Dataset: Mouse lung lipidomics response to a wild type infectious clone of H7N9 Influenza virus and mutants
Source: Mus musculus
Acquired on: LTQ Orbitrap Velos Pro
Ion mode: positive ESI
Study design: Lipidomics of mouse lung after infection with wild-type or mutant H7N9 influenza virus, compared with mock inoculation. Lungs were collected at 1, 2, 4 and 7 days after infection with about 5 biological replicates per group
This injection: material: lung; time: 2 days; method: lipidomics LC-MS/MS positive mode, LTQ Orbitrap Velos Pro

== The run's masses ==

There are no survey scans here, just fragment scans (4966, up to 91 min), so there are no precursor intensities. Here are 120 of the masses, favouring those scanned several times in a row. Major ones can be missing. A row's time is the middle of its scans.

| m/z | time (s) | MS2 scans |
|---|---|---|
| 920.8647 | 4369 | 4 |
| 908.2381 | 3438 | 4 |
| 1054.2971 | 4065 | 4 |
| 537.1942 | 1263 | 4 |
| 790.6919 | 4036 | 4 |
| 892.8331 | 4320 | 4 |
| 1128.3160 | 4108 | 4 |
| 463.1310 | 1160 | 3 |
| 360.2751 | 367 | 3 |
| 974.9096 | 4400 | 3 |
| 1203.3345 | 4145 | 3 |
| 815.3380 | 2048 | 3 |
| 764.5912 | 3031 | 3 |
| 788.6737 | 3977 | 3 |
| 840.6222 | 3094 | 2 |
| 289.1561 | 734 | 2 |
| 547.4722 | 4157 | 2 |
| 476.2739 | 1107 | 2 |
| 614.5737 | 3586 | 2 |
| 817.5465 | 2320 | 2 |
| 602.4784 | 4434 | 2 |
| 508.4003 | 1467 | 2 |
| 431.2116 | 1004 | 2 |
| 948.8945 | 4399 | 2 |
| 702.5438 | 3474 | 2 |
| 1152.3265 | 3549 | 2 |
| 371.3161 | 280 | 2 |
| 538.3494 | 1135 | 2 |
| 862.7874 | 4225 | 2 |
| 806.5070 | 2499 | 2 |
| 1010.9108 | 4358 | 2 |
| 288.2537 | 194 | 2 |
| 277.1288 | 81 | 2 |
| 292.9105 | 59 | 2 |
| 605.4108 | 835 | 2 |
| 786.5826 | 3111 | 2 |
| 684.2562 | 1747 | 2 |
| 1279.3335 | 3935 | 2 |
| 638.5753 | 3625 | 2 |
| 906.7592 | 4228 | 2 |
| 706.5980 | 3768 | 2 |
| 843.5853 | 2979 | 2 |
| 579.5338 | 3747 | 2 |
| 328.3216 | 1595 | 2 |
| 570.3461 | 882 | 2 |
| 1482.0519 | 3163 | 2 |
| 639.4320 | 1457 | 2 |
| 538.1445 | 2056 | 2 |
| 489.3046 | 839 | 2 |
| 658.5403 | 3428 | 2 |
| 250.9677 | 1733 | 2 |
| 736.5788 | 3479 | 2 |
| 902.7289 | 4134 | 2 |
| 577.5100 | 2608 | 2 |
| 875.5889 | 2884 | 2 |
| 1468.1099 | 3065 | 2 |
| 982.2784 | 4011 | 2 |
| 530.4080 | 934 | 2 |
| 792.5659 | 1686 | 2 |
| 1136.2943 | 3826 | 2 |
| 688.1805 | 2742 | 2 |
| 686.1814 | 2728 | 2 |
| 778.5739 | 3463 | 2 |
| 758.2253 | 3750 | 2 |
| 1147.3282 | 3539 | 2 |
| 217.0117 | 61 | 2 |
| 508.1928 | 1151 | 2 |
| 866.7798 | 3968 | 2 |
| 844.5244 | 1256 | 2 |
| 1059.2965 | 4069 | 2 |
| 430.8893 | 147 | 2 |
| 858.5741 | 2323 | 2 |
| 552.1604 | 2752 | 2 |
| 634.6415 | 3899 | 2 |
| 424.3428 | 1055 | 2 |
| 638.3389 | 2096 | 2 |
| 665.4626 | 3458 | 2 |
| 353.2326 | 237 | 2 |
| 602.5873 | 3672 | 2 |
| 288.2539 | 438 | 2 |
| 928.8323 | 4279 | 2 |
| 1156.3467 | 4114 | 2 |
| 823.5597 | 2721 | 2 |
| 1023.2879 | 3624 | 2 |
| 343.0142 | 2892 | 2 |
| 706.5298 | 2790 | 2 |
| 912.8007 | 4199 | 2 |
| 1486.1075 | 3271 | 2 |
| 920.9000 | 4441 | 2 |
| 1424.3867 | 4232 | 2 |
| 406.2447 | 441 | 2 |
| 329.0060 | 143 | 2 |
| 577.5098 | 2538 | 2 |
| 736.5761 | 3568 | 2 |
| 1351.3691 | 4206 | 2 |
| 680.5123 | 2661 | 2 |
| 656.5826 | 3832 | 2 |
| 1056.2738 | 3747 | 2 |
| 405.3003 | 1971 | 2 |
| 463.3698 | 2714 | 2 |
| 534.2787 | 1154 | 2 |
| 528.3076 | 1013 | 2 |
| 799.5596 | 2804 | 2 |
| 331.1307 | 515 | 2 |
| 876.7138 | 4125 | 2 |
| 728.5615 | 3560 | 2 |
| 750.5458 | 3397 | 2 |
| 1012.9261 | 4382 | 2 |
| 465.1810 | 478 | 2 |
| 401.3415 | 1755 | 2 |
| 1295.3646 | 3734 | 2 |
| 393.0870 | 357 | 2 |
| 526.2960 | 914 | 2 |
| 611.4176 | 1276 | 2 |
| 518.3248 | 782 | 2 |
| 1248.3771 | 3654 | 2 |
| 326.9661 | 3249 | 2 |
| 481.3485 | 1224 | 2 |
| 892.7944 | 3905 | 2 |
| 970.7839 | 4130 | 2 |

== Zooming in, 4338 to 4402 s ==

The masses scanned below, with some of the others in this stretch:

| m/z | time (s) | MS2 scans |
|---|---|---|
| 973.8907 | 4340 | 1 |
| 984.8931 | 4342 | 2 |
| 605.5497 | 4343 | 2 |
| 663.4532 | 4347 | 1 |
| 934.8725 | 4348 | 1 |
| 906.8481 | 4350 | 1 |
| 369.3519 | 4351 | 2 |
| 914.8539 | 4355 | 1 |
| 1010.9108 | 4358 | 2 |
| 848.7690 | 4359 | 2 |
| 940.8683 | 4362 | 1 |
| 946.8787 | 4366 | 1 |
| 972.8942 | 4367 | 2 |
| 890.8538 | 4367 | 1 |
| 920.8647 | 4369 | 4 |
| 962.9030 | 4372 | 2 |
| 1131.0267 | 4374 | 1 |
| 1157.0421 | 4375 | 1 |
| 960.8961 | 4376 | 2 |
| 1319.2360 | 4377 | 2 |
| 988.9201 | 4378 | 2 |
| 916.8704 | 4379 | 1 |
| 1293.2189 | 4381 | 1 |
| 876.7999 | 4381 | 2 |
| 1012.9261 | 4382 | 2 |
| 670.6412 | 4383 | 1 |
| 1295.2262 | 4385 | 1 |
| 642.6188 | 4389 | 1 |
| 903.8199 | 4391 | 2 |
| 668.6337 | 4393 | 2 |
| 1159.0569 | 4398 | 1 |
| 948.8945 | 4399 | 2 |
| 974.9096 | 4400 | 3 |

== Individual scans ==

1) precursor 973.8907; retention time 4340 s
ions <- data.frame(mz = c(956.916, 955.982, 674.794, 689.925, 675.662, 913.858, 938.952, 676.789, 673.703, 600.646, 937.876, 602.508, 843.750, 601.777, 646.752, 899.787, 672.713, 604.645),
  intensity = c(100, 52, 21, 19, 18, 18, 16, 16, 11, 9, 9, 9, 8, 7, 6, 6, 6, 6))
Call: Ion formula probably C61H117N2O6+. Another ion of the same compound would help confirm this.

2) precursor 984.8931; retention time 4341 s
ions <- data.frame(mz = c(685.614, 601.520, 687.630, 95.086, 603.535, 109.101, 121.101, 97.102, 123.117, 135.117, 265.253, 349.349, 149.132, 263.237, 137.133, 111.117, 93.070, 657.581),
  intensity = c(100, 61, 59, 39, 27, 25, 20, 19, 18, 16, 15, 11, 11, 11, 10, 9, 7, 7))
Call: Level 3: TG 60:4 | C63H114O6 | [M+NH4]+.
Assigned peaks: 93.070 C7H9+ | 95.086 C7H11+ | 97.102 C7H13+ | 109.101 C8H13+ | 111.117 C8H15+ | 121.101 C9H13+ | 123.117 C9H15+ | 135.117 C10H15+ | 137.133 C10H17+ | 149.132 C11H17+ | 263.237 C18H31O+ | 265.253 C18H33O+ | 601.520 C39H69O4+ | 603.535 C39H71O4+ | 657.581 C43H77O4+ | 685.614 C45H81O4+ | 687.630 C45H83O4+

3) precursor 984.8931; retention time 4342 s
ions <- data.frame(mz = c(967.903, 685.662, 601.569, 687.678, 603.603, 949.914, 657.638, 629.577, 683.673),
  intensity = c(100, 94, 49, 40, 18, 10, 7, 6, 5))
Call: Ion formula probably C63H118NO6+. A better scan would help confirm this.

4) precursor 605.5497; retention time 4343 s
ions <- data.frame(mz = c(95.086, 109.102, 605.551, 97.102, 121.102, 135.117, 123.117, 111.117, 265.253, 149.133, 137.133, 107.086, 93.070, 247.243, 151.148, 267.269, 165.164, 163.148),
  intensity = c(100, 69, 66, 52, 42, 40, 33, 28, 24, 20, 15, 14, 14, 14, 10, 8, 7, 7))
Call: C39H73O4+; most likely C39H74O5 as [M+H-H2O]+. No structure assigned. Confidence 0.95.
Assigned peaks: 93.070 C7H9+ | 95.086 C7H11+ | 97.102 C7H13+ | 107.086 C8H11+ | 109.102 C8H13+ | 111.117 C8H15+ | 121.102 C9H13+ | 123.117 C9H15+ | 135.117 C10H15+ | 137.133 C10H17+ | 149.133 C11H17+ | 151.148 C11H19+ | 163.148 C12H19+ | 165.164 C12H21+ | 247.243 C18H31+ | 265.253 C18H33O+ | 267.269 C18H35O+ | 605.551 precursor

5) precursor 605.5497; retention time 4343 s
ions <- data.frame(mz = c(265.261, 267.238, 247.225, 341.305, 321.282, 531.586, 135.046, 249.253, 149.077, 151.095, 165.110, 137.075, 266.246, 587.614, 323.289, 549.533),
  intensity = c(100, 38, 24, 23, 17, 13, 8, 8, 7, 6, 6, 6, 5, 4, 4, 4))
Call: Composition C39H73O4+; not identified further. A better scan would help confirm this.

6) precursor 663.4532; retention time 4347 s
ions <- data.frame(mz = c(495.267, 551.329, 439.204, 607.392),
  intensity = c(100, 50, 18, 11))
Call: [M+H]+, C42H63O4P, CC(C)(C)c1ccc(OP(=O)(Oc2ccc(C(C)(C)C)cc2C(C)(C)C)Oc2ccc(C(C)(C)C)cc2C(C)(C)C)c(C(C)(C)C)c1, Tris(2,4-di-tert-butylphenyl)phosphate [level 2].
Assigned peaks: 439.204 C26H32O4P+ | 495.267 C30H40O4P+ | 551.329 C34H48O4P+ | 607.392 C38H56O4P+

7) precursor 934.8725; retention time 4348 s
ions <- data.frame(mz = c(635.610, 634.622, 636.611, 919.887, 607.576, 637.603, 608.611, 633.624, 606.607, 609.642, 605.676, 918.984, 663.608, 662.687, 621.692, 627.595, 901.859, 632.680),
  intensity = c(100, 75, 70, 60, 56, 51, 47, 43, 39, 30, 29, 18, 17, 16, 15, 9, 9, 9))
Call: Ion formula probably C59H114NO6+. What was isolated is the M+2 isotope of that ion.

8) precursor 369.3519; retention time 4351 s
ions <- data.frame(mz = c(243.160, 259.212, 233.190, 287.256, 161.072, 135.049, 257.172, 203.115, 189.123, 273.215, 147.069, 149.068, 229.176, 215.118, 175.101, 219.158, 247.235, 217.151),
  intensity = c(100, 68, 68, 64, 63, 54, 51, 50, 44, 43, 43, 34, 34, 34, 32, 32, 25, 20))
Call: Composition C27H45+; not identified further. A better scan would help confirm this. Much of the strong signal is not assigned to this ion.

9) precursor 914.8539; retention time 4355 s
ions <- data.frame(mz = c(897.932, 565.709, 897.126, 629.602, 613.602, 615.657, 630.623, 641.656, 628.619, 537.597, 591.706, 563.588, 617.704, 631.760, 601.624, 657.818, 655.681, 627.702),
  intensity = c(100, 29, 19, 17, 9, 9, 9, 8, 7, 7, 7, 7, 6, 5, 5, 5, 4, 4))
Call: Ion formula probably C59H112NO5+. A better scan would help confirm this.

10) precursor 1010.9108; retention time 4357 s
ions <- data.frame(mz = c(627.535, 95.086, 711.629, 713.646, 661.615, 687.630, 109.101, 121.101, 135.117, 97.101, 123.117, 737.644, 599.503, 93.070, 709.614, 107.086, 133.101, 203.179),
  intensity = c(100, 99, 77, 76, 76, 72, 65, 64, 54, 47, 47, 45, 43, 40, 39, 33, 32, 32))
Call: Level 3: TG 62:5 | C65H116O6 | [M+NH4]+. Sum composition; the individual chains are not resolved.
Assigned peaks: 93.070 C7H9+ | 95.086 C7H11+ | 97.101 C7H13+ | 107.086 C8H11+ | 109.101 C8H13+ | 121.101 C9H13+ | 123.117 C9H15+ | 133.101 C10H13+ | 135.117 C10H15+ | 203.179 C15H23+ | 599.503 C39H67O4+ | 627.535 C41H71O4+ | 661.615 C43H81O4+ | 687.630 C45H83O4+ | 709.614 C47H81O4+ | 711.629 C47H83O4+ | 713.646 C47H85O4+ | 737.644 C49H85O4+

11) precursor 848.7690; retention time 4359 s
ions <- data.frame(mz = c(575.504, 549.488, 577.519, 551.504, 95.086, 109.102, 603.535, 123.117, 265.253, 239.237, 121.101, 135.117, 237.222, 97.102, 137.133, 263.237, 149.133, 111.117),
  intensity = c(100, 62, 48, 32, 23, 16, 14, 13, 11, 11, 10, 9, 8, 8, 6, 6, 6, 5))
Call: Lipid: TG 50:2 (C53H98O6, [M+NH4]+).
Assigned peaks: 95.086 C7H11+ | 97.102 C7H13+ | 109.102 C8H13+ | 111.117 C8H15+ | 121.101 C9H13+ | 123.117 C9H15+ | 135.117 C10H15+ | 137.133 C10H17+ | 149.133 C11H17+ | 237.222 C16H29O+ | 239.237 C16H31O+ | 263.237 C18H31O+ | 265.253 C18H33O+ | 549.488 C35H65O4+ | 551.504 C35H67O4+ | 575.504 C37H67O4+ | 577.519 C37H69O4+ | 603.535 C39H71O4+

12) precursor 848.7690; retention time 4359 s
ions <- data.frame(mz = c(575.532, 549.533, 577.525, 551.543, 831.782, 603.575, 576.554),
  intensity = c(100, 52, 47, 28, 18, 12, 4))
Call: Composition C53H102NO6+; not identified further. A better scan would help confirm this.

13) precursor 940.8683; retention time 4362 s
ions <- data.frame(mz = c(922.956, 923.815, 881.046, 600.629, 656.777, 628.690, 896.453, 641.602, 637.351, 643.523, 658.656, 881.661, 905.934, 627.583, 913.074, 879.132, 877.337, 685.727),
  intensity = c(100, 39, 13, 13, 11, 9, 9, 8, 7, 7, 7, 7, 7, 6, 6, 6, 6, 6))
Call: Ion formula probably C61H114NO5+. Another ion of the same compound would help confirm this.

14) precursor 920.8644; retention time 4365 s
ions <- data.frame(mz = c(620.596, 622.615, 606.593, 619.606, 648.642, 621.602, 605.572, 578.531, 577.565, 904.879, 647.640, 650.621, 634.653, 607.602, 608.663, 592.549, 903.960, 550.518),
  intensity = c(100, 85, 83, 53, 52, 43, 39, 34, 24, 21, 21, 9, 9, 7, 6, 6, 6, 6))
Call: Composition C58H114NO6+; not identified further.

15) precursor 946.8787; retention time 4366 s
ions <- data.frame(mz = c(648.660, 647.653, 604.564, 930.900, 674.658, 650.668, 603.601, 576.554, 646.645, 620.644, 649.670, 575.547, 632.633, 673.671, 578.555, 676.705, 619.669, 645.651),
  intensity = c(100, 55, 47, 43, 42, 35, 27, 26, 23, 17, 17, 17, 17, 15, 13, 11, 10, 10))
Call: Ion formula probably C60H116NO6+.

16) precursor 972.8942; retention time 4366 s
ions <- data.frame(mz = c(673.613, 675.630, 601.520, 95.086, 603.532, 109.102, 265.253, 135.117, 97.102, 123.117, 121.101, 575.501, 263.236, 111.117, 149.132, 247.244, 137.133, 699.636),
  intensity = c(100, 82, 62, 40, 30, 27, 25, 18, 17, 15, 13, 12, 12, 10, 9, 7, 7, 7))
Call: [M+NH4]+ of TG 59:3, C62H114O6 (rule-based lipid annotation).
Assigned peaks: 95.086 C7H11+ | 97.102 C7H13+ | 109.102 C8H13+ | 111.117 C8H15+ | 121.101 C9H13+ | 123.117 C9H15+ | 135.117 C10H15+ | 137.133 C10H17+ | 149.132 C11H17+ | 247.244 C18H31+ | 263.236 C18H31O+ | 265.253 C18H33O+ | 601.520 C39H69O4+ | 673.613 C44H81O4+ | 675.630 C44H83O4+

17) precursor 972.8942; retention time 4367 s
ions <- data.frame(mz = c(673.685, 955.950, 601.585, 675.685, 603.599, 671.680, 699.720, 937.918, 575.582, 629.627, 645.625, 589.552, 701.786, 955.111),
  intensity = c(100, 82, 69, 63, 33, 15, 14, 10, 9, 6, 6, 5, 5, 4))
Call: Ion formula probably C62H118NO6+.

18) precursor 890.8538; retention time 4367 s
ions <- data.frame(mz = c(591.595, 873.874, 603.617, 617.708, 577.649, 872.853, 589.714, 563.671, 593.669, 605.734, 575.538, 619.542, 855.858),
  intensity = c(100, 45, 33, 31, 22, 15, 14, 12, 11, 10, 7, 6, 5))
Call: [M+H]+ of C57H111NO5; a weak lead is CCCCCCCCC=CCCCCCCCC(=O)OCCCCCCCCCCCCC(=O)NC(CO)C(O)CCCCCCCCCCCCCCCCCCCCCCC or something close to it.

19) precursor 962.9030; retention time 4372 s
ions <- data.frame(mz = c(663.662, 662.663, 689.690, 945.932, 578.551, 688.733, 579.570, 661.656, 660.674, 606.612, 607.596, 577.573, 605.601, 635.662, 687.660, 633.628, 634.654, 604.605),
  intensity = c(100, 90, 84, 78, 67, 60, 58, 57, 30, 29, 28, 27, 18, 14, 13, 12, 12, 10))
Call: Ion formula probably C61H118NO6+. What was isolated is the M+2 isotope of that ion.

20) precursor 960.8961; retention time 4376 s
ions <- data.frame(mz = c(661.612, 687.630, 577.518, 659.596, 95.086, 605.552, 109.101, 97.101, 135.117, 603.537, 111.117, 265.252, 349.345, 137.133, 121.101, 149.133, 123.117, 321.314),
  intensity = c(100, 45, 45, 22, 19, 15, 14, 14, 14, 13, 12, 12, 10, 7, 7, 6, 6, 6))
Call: Level 3: TG 58:2 | C61H114O6 | [M+NH4]+.
Assigned peaks: 95.086 C7H11+ | 97.101 C7H13+ | 109.101 C8H13+ | 111.117 C8H15+ | 121.101 C9H13+ | 123.117 C9H15+ | 135.117 C10H15+ | 137.133 C10H17+ | 149.133 C11H17+ | 265.252 C18H33O+ | 577.518 C37H69O4+ | 603.537 C39H71O4+ | 605.552 C39H73O4+ | 659.596 C43H79O4+ | 661.612 C43H81O4+ | 687.630 C45H83O4+

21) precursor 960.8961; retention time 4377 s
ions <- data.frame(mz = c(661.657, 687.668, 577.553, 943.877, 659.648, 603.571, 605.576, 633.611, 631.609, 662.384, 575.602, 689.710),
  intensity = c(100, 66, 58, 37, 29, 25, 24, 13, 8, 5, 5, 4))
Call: Ion formula probably C61H118NO6+.

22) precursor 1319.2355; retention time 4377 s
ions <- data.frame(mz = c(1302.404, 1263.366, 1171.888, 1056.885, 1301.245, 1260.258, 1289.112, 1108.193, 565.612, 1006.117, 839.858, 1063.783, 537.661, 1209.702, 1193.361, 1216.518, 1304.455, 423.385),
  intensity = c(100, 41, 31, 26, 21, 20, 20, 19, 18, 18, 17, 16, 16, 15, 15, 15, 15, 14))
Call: Ion formula probably C90H160NO4+. Another ion of the same compound would help confirm this. Much of the strong signal is not assigned to this ion.

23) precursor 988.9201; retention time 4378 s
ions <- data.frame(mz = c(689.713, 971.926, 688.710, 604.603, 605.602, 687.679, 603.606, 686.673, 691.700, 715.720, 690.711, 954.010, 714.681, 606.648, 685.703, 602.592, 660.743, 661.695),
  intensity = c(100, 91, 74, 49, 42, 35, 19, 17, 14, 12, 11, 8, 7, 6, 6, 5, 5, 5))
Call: Ion formula probably C63H120NO6+. What was isolated is the M+2 isotope of that ion.

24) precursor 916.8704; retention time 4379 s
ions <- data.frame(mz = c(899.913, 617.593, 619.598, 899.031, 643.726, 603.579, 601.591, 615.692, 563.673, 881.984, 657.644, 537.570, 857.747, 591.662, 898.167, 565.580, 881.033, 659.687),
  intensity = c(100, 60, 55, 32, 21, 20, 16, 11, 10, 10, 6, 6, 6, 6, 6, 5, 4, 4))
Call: Ion formula probably C59H114NO5+. A better scan would help confirm this.

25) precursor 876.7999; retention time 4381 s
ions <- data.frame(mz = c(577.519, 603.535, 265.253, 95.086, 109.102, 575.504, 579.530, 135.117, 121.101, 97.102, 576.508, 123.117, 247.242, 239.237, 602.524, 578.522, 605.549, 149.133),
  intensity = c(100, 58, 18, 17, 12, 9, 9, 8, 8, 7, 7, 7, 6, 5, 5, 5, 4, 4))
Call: [M+NH4]+ of TG 52:2, C55H102O6 (rule-based lipid annotation).
Assigned peaks: 95.086 C7H11+ | 97.102 C7H13+ | 109.102 C8H13+ | 121.101 C9H13+ | 123.117 C9H15+ | 135.117 C10H15+ | 149.133 C11H17+ | 239.237 C16H31O+ | 247.242 C18H31+ | 265.253 C18H33O+ | 575.504 C37H67O4+ | 577.519 C37H69O4+ | 603.535 C39H71O4+ | 605.549 C39H73O4+

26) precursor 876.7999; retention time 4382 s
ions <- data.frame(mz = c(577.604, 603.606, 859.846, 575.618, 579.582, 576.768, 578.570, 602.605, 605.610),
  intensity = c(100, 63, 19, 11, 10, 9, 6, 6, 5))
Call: Composition C55H106NO6+; not identified further. A better scan would help confirm this.

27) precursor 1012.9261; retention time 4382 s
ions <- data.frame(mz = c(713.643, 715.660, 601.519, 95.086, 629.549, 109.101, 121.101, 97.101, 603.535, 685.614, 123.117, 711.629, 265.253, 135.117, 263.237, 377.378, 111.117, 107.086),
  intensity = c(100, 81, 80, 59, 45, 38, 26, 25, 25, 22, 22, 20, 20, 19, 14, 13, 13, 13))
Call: [M+NH4]+ of TG 62:4, C65H118O6 (rule-based lipid annotation).
Assigned peaks: 95.086 C7H11+ | 97.101 C7H13+ | 107.086 C8H11+ | 109.101 C8H13+ | 111.117 C8H15+ | 121.101 C9H13+ | 123.117 C9H15+ | 135.117 C10H15+ | 263.237 C18H31O+ | 265.253 C18H33O+ | 377.378 C26H49O+ | 601.519 C39H69O4+ | 603.535 C39H71O4+ | 629.549 C41H73O4+ | 685.614 C45H81O4+ | 711.629 C47H83O4+ | 713.643 C47H85O4+ | 715.660 C47H87O4+

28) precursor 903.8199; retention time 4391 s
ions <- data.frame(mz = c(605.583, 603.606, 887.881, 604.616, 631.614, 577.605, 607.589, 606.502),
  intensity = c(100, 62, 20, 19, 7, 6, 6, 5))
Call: Ion formula probably C57H108NO6+. What was isolated is the M+1 isotope of that ion.

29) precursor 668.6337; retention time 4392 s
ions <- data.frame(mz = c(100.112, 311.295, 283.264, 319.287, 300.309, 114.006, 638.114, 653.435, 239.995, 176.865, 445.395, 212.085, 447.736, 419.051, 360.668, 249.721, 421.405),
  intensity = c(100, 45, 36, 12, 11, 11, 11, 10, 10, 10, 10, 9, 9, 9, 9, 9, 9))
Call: Ion formula probably C45H82NO2+. Confidence 0.90.
Assigned peaks: 283.264 C18H35O2+ | 311.295 C20H39O2+ | 319.287 C21H37NO+• | 421.405 C28H53O2+

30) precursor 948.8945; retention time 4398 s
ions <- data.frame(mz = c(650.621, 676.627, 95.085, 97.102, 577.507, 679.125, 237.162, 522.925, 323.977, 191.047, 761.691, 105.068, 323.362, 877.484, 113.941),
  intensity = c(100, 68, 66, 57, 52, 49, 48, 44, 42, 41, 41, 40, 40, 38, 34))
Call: Composition C60H118NO6+; not identified further. Confidence 0.90.
Assigned peaks: 95.085 C7H11+ | 97.102 C7H13+ | 577.507 C36H67NO4+• | 676.627 C43H82NO4+ | 761.691 C48H91NO5+•

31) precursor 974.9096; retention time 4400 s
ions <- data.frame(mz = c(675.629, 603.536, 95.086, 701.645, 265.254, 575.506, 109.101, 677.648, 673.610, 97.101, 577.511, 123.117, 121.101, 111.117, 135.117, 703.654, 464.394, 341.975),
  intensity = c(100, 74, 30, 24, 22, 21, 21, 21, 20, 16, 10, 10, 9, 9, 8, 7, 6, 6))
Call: triacylglycerol; TG 59:2; C62H116O6; [M+NH4]+.
Assigned peaks: 95.086 C7H11+ | 97.101 C7H13+ | 109.101 C8H13+ | 111.117 C8H15+ | 121.101 C9H13+ | 123.117 C9H15+ | 135.117 C10H15+ | 265.254 C18H33O+ | 464.394 C25H54NO6+ | 575.506 C37H67O4+ | 603.536 C39H71O4+ | 675.629 C44H83O4+ | 677.648 C44H85O4+ | 701.645 C46H85O4+

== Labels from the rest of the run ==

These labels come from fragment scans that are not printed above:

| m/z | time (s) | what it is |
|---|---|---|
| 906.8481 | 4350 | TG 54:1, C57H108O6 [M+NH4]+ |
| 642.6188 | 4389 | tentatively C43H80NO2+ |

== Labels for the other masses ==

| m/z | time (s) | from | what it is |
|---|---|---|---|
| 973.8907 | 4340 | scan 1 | tentatively C61H117N2O6+ |
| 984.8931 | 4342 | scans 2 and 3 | TG 60:4, C63H114O6 [M+NH4]+ |
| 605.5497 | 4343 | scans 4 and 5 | probably C39H74O5 [M+H-H2O]+ |
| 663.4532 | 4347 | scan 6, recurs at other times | putatively Tris(2,4-di-tert-butylphenyl)phosphate, C42H63O4P [M+H]+, usually a lab contaminant (perhaps background, or a peak's tail) |
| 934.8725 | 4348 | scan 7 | perhaps an isotope peak of C59H114NO6+ |
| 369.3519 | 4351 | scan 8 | probably C27H45+ (the spectrum may be mixed) |
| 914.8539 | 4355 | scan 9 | tentatively C59H112NO5+ |
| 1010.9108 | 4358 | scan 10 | TG 62:5, C65H116O6 [M+NH4]+ |
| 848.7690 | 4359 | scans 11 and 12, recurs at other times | TG 50:2, C53H98O6 [M+NH4]+ (perhaps background, or a peak's tail) |
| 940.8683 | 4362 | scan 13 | tentatively C61H114NO5+ |
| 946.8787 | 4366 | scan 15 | tentatively C60H116NO6+ |
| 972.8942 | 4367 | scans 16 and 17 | TG 59:3, C62H114O6 [M+NH4]+ |
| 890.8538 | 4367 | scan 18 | tentatively CCCCCCCCC=CCCCCCCCC(=O)OCCCCCCCCCCCCC(=O)NC(CO)C(O)CCCCCCCCCCCCCCCCCCCCCCC or an isomer, C57H111NO5 [M+H]+ |
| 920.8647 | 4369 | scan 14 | probably C58H114NO6+ |
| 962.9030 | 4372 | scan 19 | perhaps an isotope peak of C61H118NO6+ |
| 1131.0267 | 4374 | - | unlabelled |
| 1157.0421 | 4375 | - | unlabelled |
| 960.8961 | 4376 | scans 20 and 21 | TG 58:2, C61H114O6 [M+NH4]+ |
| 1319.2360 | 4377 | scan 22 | tentatively C90H160NO4+ (the spectrum may be mixed) |
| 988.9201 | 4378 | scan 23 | perhaps an isotope peak of C63H120NO6+ |
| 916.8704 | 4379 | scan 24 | tentatively C59H114NO5+ |
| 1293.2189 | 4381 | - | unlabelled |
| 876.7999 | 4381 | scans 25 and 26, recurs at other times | TG 52:2, C55H102O6 [M+NH4]+ (perhaps background, or a peak's tail) |
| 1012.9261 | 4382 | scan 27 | TG 62:4, C65H118O6 [M+NH4]+ |
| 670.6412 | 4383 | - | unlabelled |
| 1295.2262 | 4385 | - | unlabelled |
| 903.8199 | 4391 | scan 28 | perhaps an isotope peak of C57H108NO6+ |
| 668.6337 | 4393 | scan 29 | tentatively C45H82NO2+ |
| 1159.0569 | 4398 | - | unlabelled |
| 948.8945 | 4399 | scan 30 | C60H118NO6+ |
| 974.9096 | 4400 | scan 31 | TG 59:2, C62H116O6 [M+NH4]+ |